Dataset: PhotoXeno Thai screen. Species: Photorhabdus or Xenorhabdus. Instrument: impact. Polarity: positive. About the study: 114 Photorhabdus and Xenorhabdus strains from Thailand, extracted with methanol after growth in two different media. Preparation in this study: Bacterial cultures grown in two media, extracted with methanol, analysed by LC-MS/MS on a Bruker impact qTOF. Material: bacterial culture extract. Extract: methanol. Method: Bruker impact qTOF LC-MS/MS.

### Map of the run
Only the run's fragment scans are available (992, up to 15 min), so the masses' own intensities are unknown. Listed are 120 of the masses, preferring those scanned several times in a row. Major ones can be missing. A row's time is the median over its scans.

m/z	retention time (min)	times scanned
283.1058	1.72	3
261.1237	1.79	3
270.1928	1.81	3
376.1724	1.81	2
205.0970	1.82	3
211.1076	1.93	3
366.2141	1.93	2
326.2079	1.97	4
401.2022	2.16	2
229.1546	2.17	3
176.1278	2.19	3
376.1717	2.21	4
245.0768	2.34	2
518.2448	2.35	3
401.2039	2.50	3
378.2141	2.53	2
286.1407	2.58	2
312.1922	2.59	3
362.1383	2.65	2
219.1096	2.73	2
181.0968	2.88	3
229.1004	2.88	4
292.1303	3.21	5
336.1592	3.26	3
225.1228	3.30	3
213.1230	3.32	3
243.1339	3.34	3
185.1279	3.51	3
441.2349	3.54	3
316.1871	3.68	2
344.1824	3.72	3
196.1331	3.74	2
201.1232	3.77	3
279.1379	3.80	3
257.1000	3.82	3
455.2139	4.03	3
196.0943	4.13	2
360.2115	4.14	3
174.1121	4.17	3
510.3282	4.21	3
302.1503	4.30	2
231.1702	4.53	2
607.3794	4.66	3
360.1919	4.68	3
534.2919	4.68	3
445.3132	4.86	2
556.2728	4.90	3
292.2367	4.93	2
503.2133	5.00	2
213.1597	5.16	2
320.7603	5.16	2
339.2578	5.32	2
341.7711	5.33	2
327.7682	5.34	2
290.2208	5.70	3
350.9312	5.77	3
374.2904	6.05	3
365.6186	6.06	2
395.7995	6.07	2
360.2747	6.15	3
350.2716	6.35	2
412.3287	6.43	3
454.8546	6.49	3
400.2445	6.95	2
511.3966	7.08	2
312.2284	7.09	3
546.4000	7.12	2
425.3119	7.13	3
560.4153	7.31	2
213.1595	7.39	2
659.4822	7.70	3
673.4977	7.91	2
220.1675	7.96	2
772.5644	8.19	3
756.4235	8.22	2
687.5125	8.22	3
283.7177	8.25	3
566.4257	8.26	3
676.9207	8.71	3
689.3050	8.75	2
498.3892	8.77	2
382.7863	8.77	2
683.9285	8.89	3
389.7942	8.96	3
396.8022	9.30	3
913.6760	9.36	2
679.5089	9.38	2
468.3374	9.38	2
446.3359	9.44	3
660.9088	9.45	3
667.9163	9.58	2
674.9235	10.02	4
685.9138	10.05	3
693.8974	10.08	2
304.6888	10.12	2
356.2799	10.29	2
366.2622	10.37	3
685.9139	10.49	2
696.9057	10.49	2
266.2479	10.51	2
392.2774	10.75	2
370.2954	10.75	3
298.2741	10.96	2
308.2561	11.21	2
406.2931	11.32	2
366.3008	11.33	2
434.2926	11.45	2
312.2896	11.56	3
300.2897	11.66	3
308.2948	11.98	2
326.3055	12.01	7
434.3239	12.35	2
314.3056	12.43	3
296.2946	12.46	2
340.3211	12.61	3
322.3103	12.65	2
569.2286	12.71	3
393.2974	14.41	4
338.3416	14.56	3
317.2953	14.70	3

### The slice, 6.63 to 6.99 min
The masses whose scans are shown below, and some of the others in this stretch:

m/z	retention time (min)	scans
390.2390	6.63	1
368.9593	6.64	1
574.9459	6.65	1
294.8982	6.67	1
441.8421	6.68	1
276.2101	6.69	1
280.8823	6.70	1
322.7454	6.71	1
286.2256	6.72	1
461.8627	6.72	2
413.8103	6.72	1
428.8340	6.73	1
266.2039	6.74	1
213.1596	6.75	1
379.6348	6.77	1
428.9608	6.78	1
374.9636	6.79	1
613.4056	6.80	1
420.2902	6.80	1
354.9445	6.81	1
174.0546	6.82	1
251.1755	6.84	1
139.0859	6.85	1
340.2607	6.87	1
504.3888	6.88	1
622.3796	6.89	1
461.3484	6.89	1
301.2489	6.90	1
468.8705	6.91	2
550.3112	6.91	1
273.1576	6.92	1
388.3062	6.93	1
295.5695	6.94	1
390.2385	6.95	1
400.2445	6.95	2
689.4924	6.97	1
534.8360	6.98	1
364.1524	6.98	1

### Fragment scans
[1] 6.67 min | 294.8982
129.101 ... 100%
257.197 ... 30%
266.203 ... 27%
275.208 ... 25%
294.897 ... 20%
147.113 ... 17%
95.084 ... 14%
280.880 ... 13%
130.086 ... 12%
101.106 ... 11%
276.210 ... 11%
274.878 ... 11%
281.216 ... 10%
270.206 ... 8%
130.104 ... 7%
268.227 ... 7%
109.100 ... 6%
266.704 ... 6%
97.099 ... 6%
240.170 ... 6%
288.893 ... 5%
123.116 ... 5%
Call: No annotation.

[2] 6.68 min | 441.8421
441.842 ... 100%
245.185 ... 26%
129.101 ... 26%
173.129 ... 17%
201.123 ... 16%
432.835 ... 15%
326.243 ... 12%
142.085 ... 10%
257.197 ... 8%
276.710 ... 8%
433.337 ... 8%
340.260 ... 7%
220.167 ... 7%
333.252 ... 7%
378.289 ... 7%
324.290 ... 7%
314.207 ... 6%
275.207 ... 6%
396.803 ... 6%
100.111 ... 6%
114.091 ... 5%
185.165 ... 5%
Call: Small ions: 100.111 C6H14N+.

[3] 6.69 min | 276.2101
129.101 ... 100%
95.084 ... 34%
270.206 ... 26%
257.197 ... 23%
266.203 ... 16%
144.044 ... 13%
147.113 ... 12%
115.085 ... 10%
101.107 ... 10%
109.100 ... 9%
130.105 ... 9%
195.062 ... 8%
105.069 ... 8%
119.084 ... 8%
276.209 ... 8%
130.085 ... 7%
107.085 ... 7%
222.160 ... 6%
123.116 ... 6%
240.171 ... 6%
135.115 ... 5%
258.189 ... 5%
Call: Small ions: 115.085 C5H11N2O+, 101.107 C5H13N2+.

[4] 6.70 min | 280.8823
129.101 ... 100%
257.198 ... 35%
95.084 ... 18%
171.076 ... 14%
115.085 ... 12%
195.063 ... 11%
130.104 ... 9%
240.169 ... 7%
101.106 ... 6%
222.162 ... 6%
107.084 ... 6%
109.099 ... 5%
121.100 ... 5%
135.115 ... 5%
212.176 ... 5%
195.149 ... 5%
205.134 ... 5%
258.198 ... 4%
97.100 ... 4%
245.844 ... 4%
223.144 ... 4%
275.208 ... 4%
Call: Not annotated.

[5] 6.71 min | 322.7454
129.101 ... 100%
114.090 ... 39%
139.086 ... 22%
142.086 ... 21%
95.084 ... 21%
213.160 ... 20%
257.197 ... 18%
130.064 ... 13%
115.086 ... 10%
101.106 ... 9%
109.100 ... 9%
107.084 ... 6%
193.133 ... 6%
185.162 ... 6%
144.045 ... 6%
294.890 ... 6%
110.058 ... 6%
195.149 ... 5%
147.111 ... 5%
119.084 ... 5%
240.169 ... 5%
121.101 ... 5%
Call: Small ions: 115.086 C5H11N2O+, 101.106 C5H13N2+.

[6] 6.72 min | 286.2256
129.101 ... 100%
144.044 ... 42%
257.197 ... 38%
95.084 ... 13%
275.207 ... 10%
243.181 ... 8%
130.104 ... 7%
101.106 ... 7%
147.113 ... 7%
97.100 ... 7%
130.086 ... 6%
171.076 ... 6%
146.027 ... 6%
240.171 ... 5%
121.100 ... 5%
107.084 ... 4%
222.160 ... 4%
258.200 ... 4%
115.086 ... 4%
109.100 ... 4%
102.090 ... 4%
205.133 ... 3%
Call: Small ions: 101.106 C5H13N2+, 97.100 C7H13+.

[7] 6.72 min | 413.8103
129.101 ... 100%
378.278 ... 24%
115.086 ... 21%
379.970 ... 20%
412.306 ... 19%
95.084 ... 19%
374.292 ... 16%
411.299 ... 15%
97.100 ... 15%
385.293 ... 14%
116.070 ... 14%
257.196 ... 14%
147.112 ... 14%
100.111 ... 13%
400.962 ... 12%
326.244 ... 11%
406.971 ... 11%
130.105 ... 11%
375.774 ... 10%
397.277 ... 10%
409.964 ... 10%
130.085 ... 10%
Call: Small ions: 116.070 C5H10NO2+, 115.086 C5H11N2O+, 100.111 C6H14N+, 97.100 C7H13+.

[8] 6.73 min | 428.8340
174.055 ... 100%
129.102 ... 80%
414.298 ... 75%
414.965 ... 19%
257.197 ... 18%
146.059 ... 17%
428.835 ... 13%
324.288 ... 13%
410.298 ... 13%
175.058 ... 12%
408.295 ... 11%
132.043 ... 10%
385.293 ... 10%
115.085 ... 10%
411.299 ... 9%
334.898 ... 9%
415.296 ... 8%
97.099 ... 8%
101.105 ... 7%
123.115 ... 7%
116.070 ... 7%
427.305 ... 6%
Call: Small ions: 116.070 C5H10NO2+, 115.085 C5H11N2O+, 101.105 C5H13N2+, 97.099 C7H13+.

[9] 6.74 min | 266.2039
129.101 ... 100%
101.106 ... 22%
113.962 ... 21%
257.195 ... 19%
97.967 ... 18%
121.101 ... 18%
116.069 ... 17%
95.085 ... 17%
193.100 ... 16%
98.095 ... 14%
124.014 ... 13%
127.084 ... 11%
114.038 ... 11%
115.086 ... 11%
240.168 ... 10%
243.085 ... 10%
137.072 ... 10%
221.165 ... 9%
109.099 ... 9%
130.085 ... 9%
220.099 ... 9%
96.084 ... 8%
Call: Small ions: 101.106 C5H13N2+.

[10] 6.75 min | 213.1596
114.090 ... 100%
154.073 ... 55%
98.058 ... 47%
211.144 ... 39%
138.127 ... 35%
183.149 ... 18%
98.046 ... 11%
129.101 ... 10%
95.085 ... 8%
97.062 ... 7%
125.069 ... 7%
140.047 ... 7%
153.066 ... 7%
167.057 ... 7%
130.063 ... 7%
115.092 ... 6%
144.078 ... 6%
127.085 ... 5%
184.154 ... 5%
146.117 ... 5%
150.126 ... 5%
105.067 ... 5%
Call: Tentative formulas, best first: C11H21N2O2+ 0.28. Precursor loses CH2O to 183.149, C2H5NO2 to 138.127. Small ions: 138.127 C9H16N+.

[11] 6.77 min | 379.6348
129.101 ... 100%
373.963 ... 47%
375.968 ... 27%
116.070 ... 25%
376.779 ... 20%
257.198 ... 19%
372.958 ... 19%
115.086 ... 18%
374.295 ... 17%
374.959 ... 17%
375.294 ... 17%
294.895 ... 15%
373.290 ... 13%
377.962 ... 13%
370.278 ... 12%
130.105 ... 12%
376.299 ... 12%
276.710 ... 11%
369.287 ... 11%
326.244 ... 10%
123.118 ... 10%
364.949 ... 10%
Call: Small ions: 123.118 C9H15+, 116.070 C5H10NO2+, 115.086 C5H11N2O+.

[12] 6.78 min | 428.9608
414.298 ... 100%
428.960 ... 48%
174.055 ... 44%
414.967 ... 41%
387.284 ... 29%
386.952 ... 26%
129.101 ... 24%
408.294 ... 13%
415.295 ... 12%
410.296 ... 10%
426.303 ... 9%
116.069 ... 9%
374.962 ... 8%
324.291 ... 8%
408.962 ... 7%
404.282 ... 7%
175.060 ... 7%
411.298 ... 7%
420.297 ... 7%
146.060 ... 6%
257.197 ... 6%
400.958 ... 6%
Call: Precursor loses C2H2O to 386.952. Small ions: 116.069 C5H10NO2+.

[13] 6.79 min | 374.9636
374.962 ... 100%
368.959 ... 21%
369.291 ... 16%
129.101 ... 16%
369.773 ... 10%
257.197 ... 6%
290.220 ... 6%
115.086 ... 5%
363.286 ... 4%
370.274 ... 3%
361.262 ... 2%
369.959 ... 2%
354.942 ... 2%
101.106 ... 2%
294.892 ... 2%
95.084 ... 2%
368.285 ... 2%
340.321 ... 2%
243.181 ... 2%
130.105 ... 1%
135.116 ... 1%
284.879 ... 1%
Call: Small ions: 115.086 C5H11N2O+, 101.106 C5H13N2+.

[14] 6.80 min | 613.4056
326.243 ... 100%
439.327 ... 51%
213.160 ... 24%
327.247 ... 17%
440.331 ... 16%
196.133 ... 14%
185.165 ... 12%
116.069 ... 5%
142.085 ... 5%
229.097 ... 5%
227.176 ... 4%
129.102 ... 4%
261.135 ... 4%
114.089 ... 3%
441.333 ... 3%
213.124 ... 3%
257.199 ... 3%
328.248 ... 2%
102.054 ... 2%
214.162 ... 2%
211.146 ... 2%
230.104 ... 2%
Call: Tentative composition C33H53N6O5+.
Peak formulas, by exact mass: 116.069 C5H10NO2+; 142.085 C7H12NO2+; 185.165 C10H21N2O+; 196.133 C11H18NO2+; 213.160 C11H21N2O2+; 229.097 C13H13N2O2+
Candidates for C33H52N6O5 [M+H]+, with the chance of each: CNC(C(=O)NC(C(=O)N(C)C(C(=O)N(C)C(C(=O)NCC(=O)c1c[nH]c2ccccc12)C(C)C)C(C)C)C(C)C)C(C)C (in silico) 0.12; none of these 0.88

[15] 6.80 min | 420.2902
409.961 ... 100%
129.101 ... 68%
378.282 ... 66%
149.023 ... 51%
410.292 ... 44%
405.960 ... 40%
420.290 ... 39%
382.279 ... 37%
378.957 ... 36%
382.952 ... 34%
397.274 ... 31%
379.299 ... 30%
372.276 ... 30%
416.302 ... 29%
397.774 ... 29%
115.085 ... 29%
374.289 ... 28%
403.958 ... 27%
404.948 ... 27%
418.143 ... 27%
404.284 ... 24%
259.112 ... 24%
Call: Precursor loses C2H2O to 378.282. Small ions: 115.085 C5H11N2O+.

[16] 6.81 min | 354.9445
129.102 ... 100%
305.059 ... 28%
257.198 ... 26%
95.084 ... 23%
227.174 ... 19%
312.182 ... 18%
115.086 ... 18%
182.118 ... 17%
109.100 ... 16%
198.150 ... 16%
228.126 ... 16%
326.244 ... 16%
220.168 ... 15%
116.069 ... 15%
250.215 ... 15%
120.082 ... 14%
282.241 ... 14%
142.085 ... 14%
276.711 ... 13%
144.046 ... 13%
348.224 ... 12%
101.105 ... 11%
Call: Small ions: 116.069 C5H10NO2+, 115.086 C5H11N2O+, 101.105 C5H13N2+.

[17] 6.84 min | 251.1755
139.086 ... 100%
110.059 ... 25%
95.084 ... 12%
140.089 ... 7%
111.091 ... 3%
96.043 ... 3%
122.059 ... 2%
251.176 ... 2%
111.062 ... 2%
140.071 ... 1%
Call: Tentative composition C14H23N2O2+.
Peak formulas, by exact mass: 95.084 C7H11+; 110.059 C6H8NO+; 139.086 C7H11N2O+; 251.176 C14H23N2O2+ precursor
Candidates for C14H22N2O2 [M+H]+, with the chance of each: Pyrrolizixenamide D, CC(C)CCCC(=O)NC1=CC(=O)C2CCCN12 0.24; Pyrrolizixenamide B, CCCCCCC(=O)NC1=CC(=O)C2CCCN12 0.15; CCC(C)CCC(=O)NC1=CC(=O)C2CCCN12 (in silico) 0.03; none of these 0.58

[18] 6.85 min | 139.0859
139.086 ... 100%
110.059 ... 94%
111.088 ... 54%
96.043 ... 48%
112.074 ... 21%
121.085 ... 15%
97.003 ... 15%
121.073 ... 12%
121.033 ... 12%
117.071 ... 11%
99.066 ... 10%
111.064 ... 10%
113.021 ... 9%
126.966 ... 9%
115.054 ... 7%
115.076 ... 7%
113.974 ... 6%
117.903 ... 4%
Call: C7H11N2O+; most likely C7H10N2O as [M+H]+. No structure assigned.
Peak formulas, by exact mass: 96.043 C5H6NO+ loss of C2H5N; 110.059 C6H8NO+ loss of CH3N; 112.074 C6H10NO+ loss of HCN; 139.086 C7H11N2O+ precursor
Candidates for C7H10N2O [M+H]+, with the chance of each: 3-amino-5,6,7,7a-tetrahydro-1H-pyrrolizin-1-one, NC1=CC(=O)C2CCCN12 0.14; 2,7-diazaspiro[4.4]non-2-en-1-one, O=C1N=CCC12CCNC2 0.03; none of these 0.83

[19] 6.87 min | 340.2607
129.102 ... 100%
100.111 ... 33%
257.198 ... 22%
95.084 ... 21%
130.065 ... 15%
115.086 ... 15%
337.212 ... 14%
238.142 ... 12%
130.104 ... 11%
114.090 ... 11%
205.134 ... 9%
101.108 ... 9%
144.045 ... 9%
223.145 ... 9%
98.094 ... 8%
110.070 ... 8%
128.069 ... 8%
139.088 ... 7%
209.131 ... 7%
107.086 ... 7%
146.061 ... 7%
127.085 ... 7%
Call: Small ions: 139.088 C7H11N2O+, 115.086 C5H11N2O+, 107.086 C8H11+, 101.108 C5H13N2+, 100.111 C6H14N+, 98.094 C6H12N+.

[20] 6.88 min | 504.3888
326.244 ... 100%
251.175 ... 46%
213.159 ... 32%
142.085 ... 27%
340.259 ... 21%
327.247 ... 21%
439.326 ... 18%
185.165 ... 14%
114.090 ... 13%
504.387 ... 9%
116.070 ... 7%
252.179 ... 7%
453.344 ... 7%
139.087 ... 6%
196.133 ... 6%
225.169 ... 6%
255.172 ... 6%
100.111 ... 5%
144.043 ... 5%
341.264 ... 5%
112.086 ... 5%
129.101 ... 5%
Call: Small ions: 116.070 C5H10NO2+, 100.111 C6H14N+.

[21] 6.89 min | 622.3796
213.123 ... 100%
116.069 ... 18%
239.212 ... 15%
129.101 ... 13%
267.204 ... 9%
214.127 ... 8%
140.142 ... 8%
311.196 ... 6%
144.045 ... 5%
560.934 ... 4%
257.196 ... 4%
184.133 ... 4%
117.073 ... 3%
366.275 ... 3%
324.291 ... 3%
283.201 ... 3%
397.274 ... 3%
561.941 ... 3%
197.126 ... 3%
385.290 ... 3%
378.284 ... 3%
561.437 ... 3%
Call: Tentative composition C31H52N5O8+.
Peak formulas, by exact mass: 116.069 C5H10NO2+; 140.142 C9H18N+; 144.045 C9H6NO+; 213.123 C10H17N2O3+; 239.212 C14H27N2O+

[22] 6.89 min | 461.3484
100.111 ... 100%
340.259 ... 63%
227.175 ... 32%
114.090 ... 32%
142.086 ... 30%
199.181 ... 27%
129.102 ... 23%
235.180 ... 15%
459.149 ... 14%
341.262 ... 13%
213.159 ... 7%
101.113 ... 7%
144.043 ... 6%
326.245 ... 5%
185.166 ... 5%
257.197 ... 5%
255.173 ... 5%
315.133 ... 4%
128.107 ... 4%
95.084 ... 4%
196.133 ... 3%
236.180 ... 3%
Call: C26H45N4O3+; most likely C26H44N4O3 as [M+H]+. No structure assigned.
Peak formulas, by exact mass: 95.084 C7H11+; 100.111 C6H14N+; 114.090 C6H12NO+; 128.107 C7H14NO+; 142.086 C7H12NO2+; 144.043 C9H6NO+; 185.166 C10H21N2O+; 199.181 C11H23N2O+; 213.159 C11H21N2O2+; 235.180 C14H23N2O+; 255.173 C18H23O+

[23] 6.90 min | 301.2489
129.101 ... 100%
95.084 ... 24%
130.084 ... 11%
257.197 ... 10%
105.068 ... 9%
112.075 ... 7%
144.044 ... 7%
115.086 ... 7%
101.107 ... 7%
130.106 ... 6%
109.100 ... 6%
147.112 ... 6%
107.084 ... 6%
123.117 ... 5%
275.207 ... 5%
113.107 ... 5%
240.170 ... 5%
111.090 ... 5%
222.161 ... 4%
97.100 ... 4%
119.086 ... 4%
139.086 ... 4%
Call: [M+H]+ of C16H32N2O3; best candidate, uncertain: Lys-C10:0, CCCCCCCCCC(=O)NC(CCCCN)C(=O)O. This scan alone may not settle the call.
Peak formulas, by exact mass: 95.084 C7H11+; 97.100 C7H13+; 101.107 C5H13N2+; 105.068 C8H9+; 107.084 C8H11+; 109.100 C8H13+; 111.090 C6H11N2+; 112.075 C6H10NO+; 113.107 C6H13N2+; 115.086 C5H11N2O+; 119.086 C9H11+; 123.117 C9H15+; 130.084 C6H12NO2+; 147.112 C6H15N2O2+
Candidates for C16H32N2O3 [M+H]+, with the chance of each: Lys-C10:0, CCCCCCCCCC(=O)NC(CCCCN)C(=O)O 0.56; none of these 0.44

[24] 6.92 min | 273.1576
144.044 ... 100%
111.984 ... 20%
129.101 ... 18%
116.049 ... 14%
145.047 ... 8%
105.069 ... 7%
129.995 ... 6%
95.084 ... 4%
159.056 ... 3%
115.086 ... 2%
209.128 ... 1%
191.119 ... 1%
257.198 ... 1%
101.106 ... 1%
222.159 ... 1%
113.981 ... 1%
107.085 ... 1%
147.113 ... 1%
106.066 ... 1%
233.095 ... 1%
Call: C16H21N2O2+; most likely C16H20N2O2 as [M+H]+. No structure assigned.
Peak formulas, by exact mass: 105.069 C8H9+; 116.049 C8H6N+; 144.044 C9H6NO+
Candidates for C16H20N2O2 [M+H]+, with the chance of each: 2-piperidin-1-ylethyl 1H-indole-3-carboxylate, O=C(OCCN1CCCCC1)c1c[nH]c2ccccc12 0.12; N-hexyl-2-(1H-indol-3-yl)-2-oxoacetamide, CCCCCCNC(=O)C(=O)c1c[nH]c2ccccc12 0.05; none of these 0.83

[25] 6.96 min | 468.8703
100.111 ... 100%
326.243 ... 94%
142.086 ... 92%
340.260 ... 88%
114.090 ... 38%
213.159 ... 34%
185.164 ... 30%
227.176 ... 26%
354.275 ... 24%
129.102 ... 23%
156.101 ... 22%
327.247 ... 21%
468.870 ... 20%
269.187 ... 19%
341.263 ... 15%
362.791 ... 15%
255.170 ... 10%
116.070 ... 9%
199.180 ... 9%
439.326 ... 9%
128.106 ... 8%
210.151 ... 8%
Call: Small ions: 116.070 C5H10NO2+, 100.111 C6H14N+.

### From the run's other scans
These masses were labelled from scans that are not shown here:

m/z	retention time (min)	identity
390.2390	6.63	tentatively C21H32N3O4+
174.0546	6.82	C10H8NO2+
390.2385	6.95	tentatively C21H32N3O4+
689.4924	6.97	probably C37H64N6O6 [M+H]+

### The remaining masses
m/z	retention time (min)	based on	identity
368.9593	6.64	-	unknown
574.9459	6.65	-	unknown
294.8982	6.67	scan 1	unknown
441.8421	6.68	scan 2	unknown
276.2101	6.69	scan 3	unknown
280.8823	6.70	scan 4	unknown
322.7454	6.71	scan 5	unknown
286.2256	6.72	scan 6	unknown
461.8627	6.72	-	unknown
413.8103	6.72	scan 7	unknown
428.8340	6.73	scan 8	unknown
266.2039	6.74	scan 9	unknown
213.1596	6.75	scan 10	unknown
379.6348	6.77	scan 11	unknown
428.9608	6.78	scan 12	unknown
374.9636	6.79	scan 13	unknown
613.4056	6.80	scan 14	tentatively C33H53N6O5+
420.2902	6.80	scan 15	unknown
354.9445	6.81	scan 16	unknown
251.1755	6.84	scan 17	tentatively C14H23N2O2+
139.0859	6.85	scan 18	probably C7H10N2O [M+H]+
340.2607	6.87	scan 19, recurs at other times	unknown (perhaps background, or a peak's tail)
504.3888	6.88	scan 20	unknown
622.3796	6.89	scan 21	tentatively C31H52N5O8+
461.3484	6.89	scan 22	probably C26H44N4O3 [M+H]+
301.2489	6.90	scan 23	tentatively Lys-C10:0, C16H32N2O3 [M+H]+
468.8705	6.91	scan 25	unknown
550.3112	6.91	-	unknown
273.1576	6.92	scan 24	probably C16H20N2O2 [M+H]+
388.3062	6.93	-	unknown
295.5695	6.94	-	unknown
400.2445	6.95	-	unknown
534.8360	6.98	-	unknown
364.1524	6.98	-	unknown